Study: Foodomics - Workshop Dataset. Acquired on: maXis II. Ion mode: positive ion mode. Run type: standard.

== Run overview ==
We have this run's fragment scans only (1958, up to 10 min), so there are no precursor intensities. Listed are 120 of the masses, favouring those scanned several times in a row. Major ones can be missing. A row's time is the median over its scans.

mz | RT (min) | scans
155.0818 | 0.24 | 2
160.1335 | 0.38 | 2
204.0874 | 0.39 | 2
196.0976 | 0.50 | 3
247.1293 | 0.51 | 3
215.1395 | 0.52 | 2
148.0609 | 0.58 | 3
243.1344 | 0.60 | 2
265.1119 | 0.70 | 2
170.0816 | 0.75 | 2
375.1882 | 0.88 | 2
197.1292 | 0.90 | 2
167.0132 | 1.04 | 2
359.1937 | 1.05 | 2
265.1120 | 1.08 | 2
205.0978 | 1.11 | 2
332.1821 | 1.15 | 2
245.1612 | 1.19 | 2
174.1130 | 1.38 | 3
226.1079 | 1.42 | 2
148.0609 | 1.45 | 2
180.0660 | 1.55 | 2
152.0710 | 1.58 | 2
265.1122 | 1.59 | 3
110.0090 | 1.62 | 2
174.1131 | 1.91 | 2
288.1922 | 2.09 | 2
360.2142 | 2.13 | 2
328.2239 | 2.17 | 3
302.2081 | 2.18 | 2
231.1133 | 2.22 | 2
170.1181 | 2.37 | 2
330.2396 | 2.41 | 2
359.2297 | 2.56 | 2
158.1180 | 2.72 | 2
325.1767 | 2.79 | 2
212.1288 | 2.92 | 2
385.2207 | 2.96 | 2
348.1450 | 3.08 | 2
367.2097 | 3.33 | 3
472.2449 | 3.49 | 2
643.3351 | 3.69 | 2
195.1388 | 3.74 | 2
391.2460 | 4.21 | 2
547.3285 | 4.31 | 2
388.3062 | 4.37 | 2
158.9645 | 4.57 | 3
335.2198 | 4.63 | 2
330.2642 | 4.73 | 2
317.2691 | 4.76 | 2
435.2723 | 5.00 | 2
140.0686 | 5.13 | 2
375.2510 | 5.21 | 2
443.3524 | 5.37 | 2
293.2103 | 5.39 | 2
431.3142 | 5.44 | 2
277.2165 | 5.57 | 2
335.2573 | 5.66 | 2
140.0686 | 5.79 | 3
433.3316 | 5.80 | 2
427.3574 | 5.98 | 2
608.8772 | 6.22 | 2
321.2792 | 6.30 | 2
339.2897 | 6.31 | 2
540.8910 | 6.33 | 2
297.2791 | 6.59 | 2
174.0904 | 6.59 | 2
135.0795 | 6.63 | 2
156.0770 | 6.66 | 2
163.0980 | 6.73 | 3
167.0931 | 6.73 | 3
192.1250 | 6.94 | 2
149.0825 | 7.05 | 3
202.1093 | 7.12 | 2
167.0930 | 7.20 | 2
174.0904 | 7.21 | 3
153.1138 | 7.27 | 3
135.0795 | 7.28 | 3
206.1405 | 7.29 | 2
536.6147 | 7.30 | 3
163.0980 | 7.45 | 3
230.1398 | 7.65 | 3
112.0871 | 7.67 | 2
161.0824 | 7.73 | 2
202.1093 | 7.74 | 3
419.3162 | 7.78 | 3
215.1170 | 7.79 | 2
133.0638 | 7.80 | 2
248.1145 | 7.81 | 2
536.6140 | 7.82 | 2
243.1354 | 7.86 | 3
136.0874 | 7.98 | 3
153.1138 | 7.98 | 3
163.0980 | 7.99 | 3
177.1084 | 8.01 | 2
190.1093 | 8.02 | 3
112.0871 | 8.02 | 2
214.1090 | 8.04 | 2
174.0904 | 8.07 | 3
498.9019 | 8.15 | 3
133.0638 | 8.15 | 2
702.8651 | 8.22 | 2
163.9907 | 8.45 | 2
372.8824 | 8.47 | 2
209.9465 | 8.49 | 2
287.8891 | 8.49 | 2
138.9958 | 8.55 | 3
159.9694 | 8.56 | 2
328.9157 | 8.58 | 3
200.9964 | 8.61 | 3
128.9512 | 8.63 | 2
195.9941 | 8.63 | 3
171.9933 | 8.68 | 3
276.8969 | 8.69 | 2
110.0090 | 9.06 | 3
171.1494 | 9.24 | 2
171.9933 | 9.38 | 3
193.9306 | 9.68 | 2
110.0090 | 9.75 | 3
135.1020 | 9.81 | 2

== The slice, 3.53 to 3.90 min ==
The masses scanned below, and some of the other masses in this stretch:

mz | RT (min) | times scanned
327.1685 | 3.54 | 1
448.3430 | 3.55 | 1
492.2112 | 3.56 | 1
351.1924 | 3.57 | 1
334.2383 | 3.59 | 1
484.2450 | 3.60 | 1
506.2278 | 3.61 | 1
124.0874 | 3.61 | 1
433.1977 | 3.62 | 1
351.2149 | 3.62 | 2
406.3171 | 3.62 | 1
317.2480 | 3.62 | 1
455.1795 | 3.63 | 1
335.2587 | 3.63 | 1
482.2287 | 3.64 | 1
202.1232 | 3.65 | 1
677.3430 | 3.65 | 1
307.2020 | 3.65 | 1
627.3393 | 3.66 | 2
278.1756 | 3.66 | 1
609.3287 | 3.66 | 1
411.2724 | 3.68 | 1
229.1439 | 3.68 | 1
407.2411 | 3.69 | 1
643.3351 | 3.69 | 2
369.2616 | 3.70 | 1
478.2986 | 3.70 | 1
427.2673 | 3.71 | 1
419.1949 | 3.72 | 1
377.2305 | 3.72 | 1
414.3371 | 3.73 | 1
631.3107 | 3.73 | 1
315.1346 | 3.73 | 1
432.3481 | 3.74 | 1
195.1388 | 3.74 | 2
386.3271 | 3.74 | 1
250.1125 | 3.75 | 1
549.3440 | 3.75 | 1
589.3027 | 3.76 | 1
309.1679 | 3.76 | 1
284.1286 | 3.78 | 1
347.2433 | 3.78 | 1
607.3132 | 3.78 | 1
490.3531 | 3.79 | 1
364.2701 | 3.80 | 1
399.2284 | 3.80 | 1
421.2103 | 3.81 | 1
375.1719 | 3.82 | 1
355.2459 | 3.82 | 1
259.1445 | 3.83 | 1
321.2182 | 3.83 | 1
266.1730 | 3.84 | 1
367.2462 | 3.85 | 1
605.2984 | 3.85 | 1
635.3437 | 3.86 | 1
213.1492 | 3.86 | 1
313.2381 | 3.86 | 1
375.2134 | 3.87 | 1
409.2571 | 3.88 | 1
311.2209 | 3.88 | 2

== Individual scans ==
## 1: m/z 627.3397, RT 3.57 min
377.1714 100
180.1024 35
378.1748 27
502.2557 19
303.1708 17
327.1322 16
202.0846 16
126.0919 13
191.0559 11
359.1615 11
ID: C33H47N4O8+; most likely C33H46N4O8 as [M+H]+. No structure assigned. Class: Tetrapyrroles and derivatives.
Assigned peaks: m/z 502.2557 C26H36N3O7+; m/z 377.1714 C19H25N2O6+; m/z 359.1615 C19H23N2O5+; m/z 327.1322 C15H21NO7+•; m/z 303.1708 C17H23N2O3+; m/z 180.1024 C10H14NO2+; m/z 126.0919 C7H12NO+

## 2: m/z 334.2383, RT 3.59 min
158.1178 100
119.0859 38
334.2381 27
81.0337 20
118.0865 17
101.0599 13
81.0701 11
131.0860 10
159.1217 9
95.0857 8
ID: The ion is C20H32NO3+.
Assigned peaks: m/z 334.2381 C20H32NO3+ precursor; m/z 158.1178 C8H16NO2+; m/z 131.0860 C10H11+; m/z 119.0859 C9H11+; m/z 118.0865 C5H12NO2+; m/z 101.0599 C5H9O2+; m/z 95.0857 C7H11+; m/z 81.0701 C6H9+; m/z 81.0337 C5H5O+

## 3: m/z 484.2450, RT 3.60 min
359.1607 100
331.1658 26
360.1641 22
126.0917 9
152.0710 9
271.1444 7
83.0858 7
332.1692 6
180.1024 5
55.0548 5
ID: The ion is C26H34N3O6+. Class: Tetrapyrroles and derivatives.
Assigned peaks: m/z 359.1607 C19H23N2O5+; m/z 331.1658 C18H23N2O4+; m/z 271.1444 C16H19N2O2+; m/z 180.1024 C10H14NO2+; m/z 152.0710 C8H10NO2+; m/z 126.0917 C7H12NO+; m/z 83.0858 C6H11+; m/z 55.0548 C4H7+

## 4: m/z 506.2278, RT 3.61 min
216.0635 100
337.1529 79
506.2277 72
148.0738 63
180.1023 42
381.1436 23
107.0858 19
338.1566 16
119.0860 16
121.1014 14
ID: The ion is C26H33N3NaO6+. Class: Tetrapyrroles and derivatives. Another ion of the same compound would help confirm this.
Assigned peaks: m/z 506.2277 C26H33N3NaO6+ precursor; m/z 381.1436 C19H22N2NaO5+; m/z 337.1529 C18H22N2NaO3+; m/z 216.0635 C10H11NNaO3+; m/z 180.1023 C10H14NO2+; m/z 148.0738 C7H11NNaO+; m/z 121.1014 C9H13+; m/z 119.0860 C9H11+; m/z 107.0858 C8H11+

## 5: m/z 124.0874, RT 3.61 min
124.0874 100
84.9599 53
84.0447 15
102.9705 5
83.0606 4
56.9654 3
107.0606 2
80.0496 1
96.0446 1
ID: Ion formula probably C6H10N3+. This spectrum alone may not be enough to confirm it.

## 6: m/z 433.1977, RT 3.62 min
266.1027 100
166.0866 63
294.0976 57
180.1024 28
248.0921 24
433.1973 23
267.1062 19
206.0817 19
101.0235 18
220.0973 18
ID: The ion is C22H29N2O7+.
Assigned peaks: m/z 433.1973 C22H29N2O7+ precursor; m/z 294.0976 C14H16NO6+; m/z 266.1027 C13H16NO5+; m/z 248.0921 C13H14NO4+; m/z 220.0973 C12H14NO3+; m/z 206.0817 C11H12NO3+; m/z 180.1024 C10H14NO2+; m/z 166.0866 C9H12NO2+; m/z 101.0235 C4H5O3+

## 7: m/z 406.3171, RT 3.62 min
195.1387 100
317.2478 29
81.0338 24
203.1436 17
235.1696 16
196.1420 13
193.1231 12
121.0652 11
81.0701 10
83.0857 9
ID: C21H44NO6+; most likely C21H40O6 as [M+NH4]+. No structure assigned.
Assigned peaks: m/z 317.2478 C21H33O2+; m/z 203.1436 C14H19O+; m/z 195.1387 C12H19O2+; m/z 193.1231 C12H17O2+; m/z 121.0652 C8H9O+; m/z 83.0857 C6H11+; m/z 81.0701 C6H9+; m/z 81.0338 C5H5O+

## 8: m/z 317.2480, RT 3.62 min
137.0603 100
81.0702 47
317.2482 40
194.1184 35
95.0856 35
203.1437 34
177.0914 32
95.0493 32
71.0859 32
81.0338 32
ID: The ion is C21H33O2+.
Assigned peaks: m/z 317.2482 C21H33O2+ precursor; m/z 203.1437 C14H19O+; m/z 177.0914 C11H13O2+; m/z 137.0603 C8H9O2+; m/z 95.0856 C7H11+; m/z 95.0493 C6H7O+; m/z 81.0702 C6H9+; m/z 81.0338 C5H5O+; m/z 71.0859 C5H11+

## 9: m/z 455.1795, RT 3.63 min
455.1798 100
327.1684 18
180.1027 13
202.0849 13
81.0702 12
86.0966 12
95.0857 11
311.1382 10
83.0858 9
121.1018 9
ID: The ion is C22H28N2NaO7+. Another ion of the same compound would help confirm this.
Assigned peaks: m/z 455.1798 C22H28N2NaO7+ precursor; m/z 327.1684 C17H24N2NaO3+; m/z 311.1382 C16H20N2NaO3+; m/z 202.0849 C10H13NNaO2+; m/z 180.1027 C10H14NO2+; m/z 121.1018 C9H13+; m/z 95.0857 C7H11+; m/z 86.0966 C5H12N+; m/z 83.0858 C6H11+; m/z 81.0702 C6H9+

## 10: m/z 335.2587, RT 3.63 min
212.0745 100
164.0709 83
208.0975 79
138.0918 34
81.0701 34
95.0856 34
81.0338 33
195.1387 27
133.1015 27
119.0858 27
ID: The ion is C21H35O3+.
Assigned peaks: m/z 195.1387 C12H19O2+; m/z 133.1015 C10H13+; m/z 119.0858 C9H11+; m/z 95.0856 C7H11+; m/z 81.0701 C6H9+; m/z 81.0338 C5H5O+

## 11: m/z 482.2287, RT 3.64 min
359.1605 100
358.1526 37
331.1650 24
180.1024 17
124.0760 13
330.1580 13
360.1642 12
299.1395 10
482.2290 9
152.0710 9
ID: C26H32N3O6+; most likely C26H31N3O6 as [M+H]+. No structure assigned.
Assigned peaks: m/z 482.2290 C26H32N3O6+ precursor; m/z 359.1605 C19H23N2O5+; m/z 358.1526 C19H22N2O5+•; m/z 331.1650 C18H23N2O4+; m/z 330.1580 C18H22N2O4+•; m/z 299.1395 C17H19N2O3+; m/z 180.1024 C10H14NO2+; m/z 152.0710 C8H10NO2+; m/z 124.0760 C7H10NO+

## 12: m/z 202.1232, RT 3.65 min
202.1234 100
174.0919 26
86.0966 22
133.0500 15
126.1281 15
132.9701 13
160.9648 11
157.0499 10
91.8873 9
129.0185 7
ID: Ion formula probably C13H16NO+. This spectrum alone may not be enough to confirm it.

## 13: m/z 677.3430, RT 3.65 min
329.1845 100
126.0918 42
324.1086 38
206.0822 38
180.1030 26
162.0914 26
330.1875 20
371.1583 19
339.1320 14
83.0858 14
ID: Low-mass fragments fit 126.0918 C7H12NO+, 83.0858 C6H11+.

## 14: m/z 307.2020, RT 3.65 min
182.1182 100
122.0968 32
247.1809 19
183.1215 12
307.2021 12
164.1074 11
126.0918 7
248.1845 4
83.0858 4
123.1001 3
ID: Ion formula probably C17H27N2O3+.
Assigned peaks: m/z 307.2021 C17H27N2O3+ precursor; m/z 247.1809 C15H23N2O+ (loss of C2H4O2); m/z 182.1182 C10H16NO2+; m/z 164.1074 C10H14NO+; m/z 126.0918 C7H12NO+; m/z 122.0968 C8H12N+

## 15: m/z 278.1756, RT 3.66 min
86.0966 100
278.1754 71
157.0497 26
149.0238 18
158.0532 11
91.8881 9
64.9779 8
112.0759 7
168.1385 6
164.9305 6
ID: Likely O=C(CCCCc1ccc(O)c(O)c1)N1CCCCC1 (C16H23NO3, [M+H]+). Class: Piperidines.
Chance of each structure for C16H23NO3 [M+H]+: O=C(CCCCc1ccc(O)c(O)c1)N1CCCCC1 (0.74); something else (0.26)
Assigned peaks: m/z 278.1754 C16H24NO3+ precursor; m/z 168.1385 C10H18NO+; m/z 149.0238 C8H5O3+; m/z 112.0759 C6H10NO+; m/z 86.0966 C5H12N+

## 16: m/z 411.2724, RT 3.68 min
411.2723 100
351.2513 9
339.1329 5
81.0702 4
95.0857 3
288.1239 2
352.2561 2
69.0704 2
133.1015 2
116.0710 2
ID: Appears at about the same time as scan 7, and the two masses fit one molecule, C21H40O6, as [M+NH4]+ there and [M+Na]+ here. From this scan alone: Losses from the precursor: C2H4O2 to 351.2513. Low-mass fragments fit 133.1015 C10H13+, 116.0710 C5H10NO2+, 95.0857 C7H11+, 81.0702 C6H9+, 69.0704 C5H9+.

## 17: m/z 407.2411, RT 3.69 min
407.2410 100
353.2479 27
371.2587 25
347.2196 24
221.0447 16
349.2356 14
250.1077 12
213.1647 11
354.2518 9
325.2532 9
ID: Losses from the precursor: C2H4O2 to 347.2196.

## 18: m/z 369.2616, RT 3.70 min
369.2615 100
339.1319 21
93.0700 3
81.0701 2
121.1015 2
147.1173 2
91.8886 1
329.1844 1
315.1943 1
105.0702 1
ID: Low-mass fragments fit 147.1173 C11H15+, 121.1015 C9H13+, 105.0702 C8H9+, 93.0700 C7H9+, 81.0701 C6H9+.

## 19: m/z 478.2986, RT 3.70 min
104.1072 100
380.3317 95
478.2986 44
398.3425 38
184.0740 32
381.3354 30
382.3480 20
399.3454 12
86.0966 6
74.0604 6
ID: Losses from the precursor: SO3 to 398.3425. Low-mass fragments fit 104.1072 C5H14NO+, 86.0966 C5H12N+, 74.0604 C3H8NO+. Possible markers: 104.1072 (choline). Tentative formulas, best first: C27H44NO4S+ 0.40.

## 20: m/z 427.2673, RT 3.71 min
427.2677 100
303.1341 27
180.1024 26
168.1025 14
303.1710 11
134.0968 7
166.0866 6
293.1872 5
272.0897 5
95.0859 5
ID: Low-mass fragments fit 134.0968 C9H12N+, 95.0859 C7H11+.

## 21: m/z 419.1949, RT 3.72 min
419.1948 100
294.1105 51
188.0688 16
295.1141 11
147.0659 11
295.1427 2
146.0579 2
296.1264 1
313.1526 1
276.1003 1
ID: Ion formula probably C23H28N2NaO4+.
Assigned peaks: m/z 419.1948 C23H28N2NaO4+ precursor; m/z 295.1427 C16H20N2NaO2+; m/z 294.1105 C16H17NNaO3+; m/z 188.0688 C9H11NNaO2+; m/z 147.0659 C6H11O4+; m/z 146.0579 C7H9NNaO+

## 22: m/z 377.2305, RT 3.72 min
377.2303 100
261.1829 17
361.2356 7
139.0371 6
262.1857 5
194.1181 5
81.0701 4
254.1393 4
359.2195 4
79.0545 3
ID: C20H34NaO5+; most likely C20H34O5 as [M+Na]+. No structure assigned. A better scan would help confirm this.
Assigned peaks: m/z 377.2303 C20H34NaO5+ precursor; m/z 359.2195 C20H32NaO4+ (loss of H2O); m/z 261.1829 C15H26NaO2+; m/z 139.0371 C5H8NaO3+; m/z 81.0701 C6H9+; m/z 79.0545 C6H7+

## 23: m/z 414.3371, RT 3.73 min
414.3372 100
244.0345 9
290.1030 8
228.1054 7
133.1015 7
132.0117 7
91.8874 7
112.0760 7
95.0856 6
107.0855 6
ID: Ion formula probably C27H44NO2+.
Assigned peaks: m/z 414.3372 C27H44NO2+ precursor; m/z 133.1015 C10H13+; m/z 112.0760 C6H10NO+; m/z 107.0855 C8H11+; m/z 95.0856 C7H11+

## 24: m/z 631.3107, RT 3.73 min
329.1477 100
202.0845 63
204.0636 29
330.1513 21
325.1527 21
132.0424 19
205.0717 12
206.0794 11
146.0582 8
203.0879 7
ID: Ion formula probably C33H44N4NaO7+.
Chance of each structure for C33H44N4O7 [M+Na]+: CCC1=C(C)C(Cc2[nH]c(Cc3[nH]c(CC4NC(=O)C(C)=C4CCO)c(C)c3CCC(=O)O)c(CCC(=O)O)c2C)NC1=O (0.25); something else (0.75)
Assigned peaks: m/z 206.0794 C9H13NNaO3+; m/z 204.0636 C9H11NNaO3+; m/z 202.0845 C10H13NNaO2+; m/z 146.0582 C7H9NNaO+; m/z 132.0424 C6H7NNaO+

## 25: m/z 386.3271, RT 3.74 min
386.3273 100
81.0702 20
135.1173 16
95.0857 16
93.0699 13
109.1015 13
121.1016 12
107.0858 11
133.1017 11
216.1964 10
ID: Tentative formulas, best first: C22H44NO4+ 0.88. Assuming C22H44NO4+: assigned ions: 216.1964 C12H26NO2+, 135.1173 C10H15+, 133.1017 C10H13+, 121.1016 C9H13+, 109.1015 C8H13+, 107.0858 C8H11+, 95.0857 C7H11+, 93.0699 C7H9+, 81.0702 C6H9+.

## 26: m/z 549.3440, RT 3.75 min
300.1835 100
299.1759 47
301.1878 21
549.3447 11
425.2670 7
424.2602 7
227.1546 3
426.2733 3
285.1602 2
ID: Tentative formulas, best first: C32H45N4O4+ 0.11.

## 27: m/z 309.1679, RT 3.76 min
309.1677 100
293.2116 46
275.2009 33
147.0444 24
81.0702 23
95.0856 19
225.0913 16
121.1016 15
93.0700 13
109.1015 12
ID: Ion formula probably C15H26NaO5+.
Assigned peaks: m/z 309.1677 C15H26NaO5+ precursor; m/z 147.0444 C9H7O2+; m/z 121.1016 C9H13+; m/z 109.1015 C8H13+; m/z 95.0856 C7H11+; m/z 93.0700 C7H9+; m/z 81.0702 C6H9+

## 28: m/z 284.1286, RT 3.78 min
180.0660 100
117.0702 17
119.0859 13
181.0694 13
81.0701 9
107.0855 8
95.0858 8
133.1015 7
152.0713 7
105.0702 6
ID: C17H18NO3+; most likely C17H17NO3 as [M+H]+. No structure assigned.
Assigned peaks: m/z 180.0660 C9H10NO3+; m/z 152.0713 C8H10NO2+; m/z 133.1015 C10H13+; m/z 119.0859 C9H11+; m/z 117.0702 C9H9+; m/z 107.0855 C8H11+; m/z 105.0702 C8H9+; m/z 95.0858 C7H11+; m/z 81.0701 C6H9+

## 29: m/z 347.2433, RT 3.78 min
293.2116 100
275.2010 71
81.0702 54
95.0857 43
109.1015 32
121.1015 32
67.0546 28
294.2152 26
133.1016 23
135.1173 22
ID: C18H35O6+; most likely C18H34O6 as [M+H]+. No structure assigned.
Assigned peaks: m/z 293.2116 C18H29O3+ (loss of 3 H2O); m/z 275.2010 C18H27O2+; m/z 135.1173 C10H15+; m/z 133.1016 C10H13+; m/z 121.1015 C9H13+; m/z 109.1015 C8H13+; m/z 95.0857 C7H11+; m/z 81.0702 C6H9+; m/z 67.0546 C5H7+

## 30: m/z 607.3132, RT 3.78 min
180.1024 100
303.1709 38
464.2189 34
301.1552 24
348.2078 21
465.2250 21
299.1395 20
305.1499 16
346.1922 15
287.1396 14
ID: C33H43N4O7+; most likely C33H42N4O7 as [M+H]+. No structure assigned.
Assigned peaks: m/z 464.2189 C26H30N3O5+; m/z 348.2078 C22H26N3O+; m/z 346.1922 C22H24N3O+; m/z 305.1499 C16H21N2O4+; m/z 303.1709 C17H23N2O3+; m/z 301.1552 C17H21N2O3+; m/z 299.1395 C17H19N2O3+; m/z 287.1396 C16H19N2O3+; m/z 180.1024 C10H14NO2+

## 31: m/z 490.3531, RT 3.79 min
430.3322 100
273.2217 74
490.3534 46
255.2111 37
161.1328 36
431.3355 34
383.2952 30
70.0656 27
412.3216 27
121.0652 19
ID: The ion is C29H48NO5+.
Assigned peaks: m/z 490.3534 C29H48NO5+ precursor; m/z 430.3322 C27H44NO3+ (loss of C2H4O2); m/z 412.3216 C27H42NO2+ (loss of C2H6O3); m/z 383.2952 C26H39O2+; m/z 273.2217 C19H29O+; m/z 255.2111 C19H27+; m/z 161.1328 C12H17+; m/z 121.0652 C8H9O+; m/z 70.0656 C4H8N+

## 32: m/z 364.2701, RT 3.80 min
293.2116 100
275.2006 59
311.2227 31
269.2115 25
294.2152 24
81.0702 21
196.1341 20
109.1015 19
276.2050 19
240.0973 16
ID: Elutes with scan 29, and the two masses fit one molecule, C18H34O6, as [M+H]+ there and [M+NH4]+ here. The ion is then C18H38NO6+.
Assigned peaks: m/z 311.2227 C18H31O4+ (loss of 2 H2O + NH3); m/z 293.2116 C18H29O3+; m/z 275.2006 C18H27O2+; m/z 269.2115 C16H29O3+; m/z 196.1341 C11H18NO2+; m/z 109.1015 C8H13+; m/z 81.0702 C6H9+

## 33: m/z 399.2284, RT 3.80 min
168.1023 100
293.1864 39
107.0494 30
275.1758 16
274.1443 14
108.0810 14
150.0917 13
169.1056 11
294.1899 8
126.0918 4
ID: C23H31N2O4+; most likely C23H30N2O4 as [M+H]+. No structure assigned.
Assigned peaks: m/z 293.1864 C16H25N2O3+; m/z 275.1758 C16H23N2O2+; m/z 274.1443 C16H20NO3+; m/z 168.1023 C9H14NO2+; m/z 150.0917 C9H12NO+; m/z 108.0810 C7H10N+; m/z 107.0494 C7H7O+

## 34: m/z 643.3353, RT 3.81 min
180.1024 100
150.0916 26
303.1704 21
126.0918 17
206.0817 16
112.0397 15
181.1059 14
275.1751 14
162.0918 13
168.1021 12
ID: Low-mass fragments fit 150.0916 C9H12NO+, 126.0918 C7H12NO+, 112.0397 C5H6NO2+.

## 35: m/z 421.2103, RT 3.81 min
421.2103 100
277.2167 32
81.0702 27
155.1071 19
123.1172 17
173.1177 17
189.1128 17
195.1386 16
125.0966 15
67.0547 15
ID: Appears at about the same time as scan 33, and the two masses fit one molecule, C23H30N2O4, as [M+H]+ there and [M+Na]+ here. That would make the ion C23H30N2NaO4+.
Assigned peaks: m/z 421.2103 C23H30N2NaO4+ precursor; m/z 195.1386 C12H19O2+; m/z 189.1128 C9H17O4+; m/z 173.1177 C9H17O3+; m/z 155.1071 C9H15O2+; m/z 125.0966 C8H13O+; m/z 123.1172 C9H15+; m/z 81.0702 C6H9+; m/z 67.0547 C5H7+

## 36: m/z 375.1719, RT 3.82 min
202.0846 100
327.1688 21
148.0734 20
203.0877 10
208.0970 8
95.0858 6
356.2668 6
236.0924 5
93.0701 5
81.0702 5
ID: Losses from the precursor: CH4S to 327.1688. Low-mass fragments fit 95.0858 C7H11+.

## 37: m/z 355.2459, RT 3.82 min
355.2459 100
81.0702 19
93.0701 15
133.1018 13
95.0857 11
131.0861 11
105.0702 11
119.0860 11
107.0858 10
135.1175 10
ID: Low-mass fragments fit 135.1175 C10H15+, 133.1018 C10H13+, 131.0861 C10H11+, 119.0860 C9H11+, 107.0858 C8H11+, 105.0702 C8H9+, 95.0857 C7H11+, 93.0701 C7H9+, 81.0702 C6H9+. Tentative formulas, best first: C24H35S+ 0.10; C18H36NaO5+ 0.10.

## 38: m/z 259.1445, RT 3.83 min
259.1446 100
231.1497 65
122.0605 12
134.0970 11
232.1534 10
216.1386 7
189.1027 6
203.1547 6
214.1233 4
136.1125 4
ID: The ion is C15H19N2O2+.
Assigned peaks: m/z 259.1446 C15H19N2O2+ precursor; m/z 231.1497 C14H19N2O+ (loss of CO); m/z 216.1386 C14H18NO+ (loss of HNCO); m/z 214.1233 C14H16NO+ (loss of CH3NO); m/z 203.1547 C13H19N2+ (loss of C2O2); m/z 189.1027 C11H13N2O+ (loss of C4H6O); m/z 136.1125 C9H14N+; m/z 134.0970 C9H12N+; m/z 122.0605 C7H8NO+

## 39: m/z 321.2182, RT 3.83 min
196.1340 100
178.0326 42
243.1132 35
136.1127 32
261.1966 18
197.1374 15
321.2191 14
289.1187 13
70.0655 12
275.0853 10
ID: Ion formula probably C18H29N2O3+. A better scan would help confirm this.
Assigned peaks: m/z 321.2191 C18H29N2O3+ precursor; m/z 261.1966 C16H25N2O+ (loss of C2H4O2); m/z 196.1340 C11H18NO2+; m/z 136.1127 C9H14N+; m/z 70.0655 C4H8N+

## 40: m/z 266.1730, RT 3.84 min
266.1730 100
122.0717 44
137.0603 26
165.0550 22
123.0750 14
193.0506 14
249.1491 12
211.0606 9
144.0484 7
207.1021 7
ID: No confident match or formula.

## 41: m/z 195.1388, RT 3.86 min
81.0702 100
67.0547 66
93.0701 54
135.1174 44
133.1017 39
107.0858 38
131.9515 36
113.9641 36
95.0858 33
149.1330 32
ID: The ion is C12H19O2+.
Assigned peaks: m/z 149.1330 C11H17+ (loss of CH2O2); m/z 135.1174 C10H15+ (loss of C2H4O2); m/z 133.1017 C10H13+ (loss of C2H6O2); m/z 107.0858 C8H11+ (loss of C4H8O2); m/z 95.0858 C7H11+; m/z 93.0701 C7H9+; m/z 81.0702 C6H9+; m/z 67.0547 C5H7+

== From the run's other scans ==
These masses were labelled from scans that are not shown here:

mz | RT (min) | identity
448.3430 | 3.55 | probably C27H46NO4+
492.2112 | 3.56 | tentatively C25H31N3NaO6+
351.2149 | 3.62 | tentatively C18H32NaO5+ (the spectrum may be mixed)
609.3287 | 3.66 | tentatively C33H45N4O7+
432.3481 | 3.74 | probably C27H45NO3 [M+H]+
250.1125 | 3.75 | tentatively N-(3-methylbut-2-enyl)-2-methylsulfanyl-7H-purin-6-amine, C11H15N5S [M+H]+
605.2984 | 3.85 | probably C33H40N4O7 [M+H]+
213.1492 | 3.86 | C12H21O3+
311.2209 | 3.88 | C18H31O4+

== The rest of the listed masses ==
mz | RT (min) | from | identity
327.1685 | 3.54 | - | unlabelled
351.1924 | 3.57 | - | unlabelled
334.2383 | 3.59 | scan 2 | C20H32NO3+
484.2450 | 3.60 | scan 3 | C26H34N3O6+
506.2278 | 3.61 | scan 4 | probably C26H33N3NaO6+
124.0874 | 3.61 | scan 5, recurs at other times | tentatively C6H10N3+ (perhaps background, or a peak's tail)
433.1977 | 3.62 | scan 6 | C22H29N2O7+
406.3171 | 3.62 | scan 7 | probably C21H40O6 [M+NH4]+
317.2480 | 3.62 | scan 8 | C21H33O2+
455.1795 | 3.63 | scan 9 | probably C22H28N2NaO7+
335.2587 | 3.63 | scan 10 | C21H35O3+
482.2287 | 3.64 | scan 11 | probably C26H31N3O6 [M+H]+
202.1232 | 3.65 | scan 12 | tentatively C13H16NO+
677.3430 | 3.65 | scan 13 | unlabelled
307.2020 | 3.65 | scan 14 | tentatively C17H27N2O3+
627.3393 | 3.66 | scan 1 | probably C33H46N4O8 [M+H]+
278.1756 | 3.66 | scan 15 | likely O=C(CCCCc1ccc(O)c(O)c1)N1CCCCC1, C16H23NO3 [M+H]+
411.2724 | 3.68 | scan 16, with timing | probably [M+Na]+ of the molecule that gives 406.3171 (C21H40O6)
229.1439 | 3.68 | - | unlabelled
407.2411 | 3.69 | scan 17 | unlabelled
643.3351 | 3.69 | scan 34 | unlabelled
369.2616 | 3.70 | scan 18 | unlabelled
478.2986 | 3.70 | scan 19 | unlabelled
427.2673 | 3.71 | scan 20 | unlabelled
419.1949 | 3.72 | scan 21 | tentatively C23H28N2NaO4+
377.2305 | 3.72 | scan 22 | probably C20H34O5 [M+Na]+
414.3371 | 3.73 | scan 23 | tentatively C27H44NO2+
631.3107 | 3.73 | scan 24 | tentatively C33H44N4NaO7+
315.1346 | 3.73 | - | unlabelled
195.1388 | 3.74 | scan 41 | C12H19O2+
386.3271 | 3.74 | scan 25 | unlabelled
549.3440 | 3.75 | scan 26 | unlabelled
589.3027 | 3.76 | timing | probably [M+H-H2O]+ of the molecule that gives 607.3132 (C33H42N4O7)
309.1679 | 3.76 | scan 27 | tentatively C15H26NaO5+
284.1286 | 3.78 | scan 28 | probably C17H17NO3 [M+H]+
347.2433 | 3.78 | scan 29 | probably C18H34O6 [M+H]+
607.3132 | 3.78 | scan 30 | probably C33H42N4O7 [M+H]+
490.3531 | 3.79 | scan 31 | C29H48NO5+
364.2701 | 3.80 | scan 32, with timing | probably [M+NH4]+ of the molecule that gives 347.2433 (C18H34O6)
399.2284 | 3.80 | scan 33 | probably C23H30N2O4 [M+H]+
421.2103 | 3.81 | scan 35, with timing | probably [M+Na]+ of the molecule that gives 399.2284 (C23H30N2O4)
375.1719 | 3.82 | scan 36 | unlabelled
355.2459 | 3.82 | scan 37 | unlabelled
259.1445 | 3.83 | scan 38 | C15H19N2O2+
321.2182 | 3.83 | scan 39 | tentatively C18H29N2O3+
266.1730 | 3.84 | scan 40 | unlabelled
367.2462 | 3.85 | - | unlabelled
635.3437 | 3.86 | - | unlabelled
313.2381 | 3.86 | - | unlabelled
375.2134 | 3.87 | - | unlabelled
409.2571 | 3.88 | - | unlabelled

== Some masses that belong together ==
- At 3.62 min, 2 masses probably come from one molecule, C21H40O6: 406.3171 [M+NH4]+ and 411.2724 [M+Na]+.
- At 3.78 min, 2 masses probably come from one molecule, C18H34O6: 347.2433 [M+H]+ and 364.2701 [M+NH4]+.
- At 3.78 min, 2 masses probably come from one molecule, C33H42N4O7: 607.3132 [M+H]+ and 589.3027 [M+H-H2O]+.
- At 3.80 min, 2 masses probably come from one molecule, C23H30N2O4: 399.2284 [M+H]+ and 421.2103 [M+Na]+.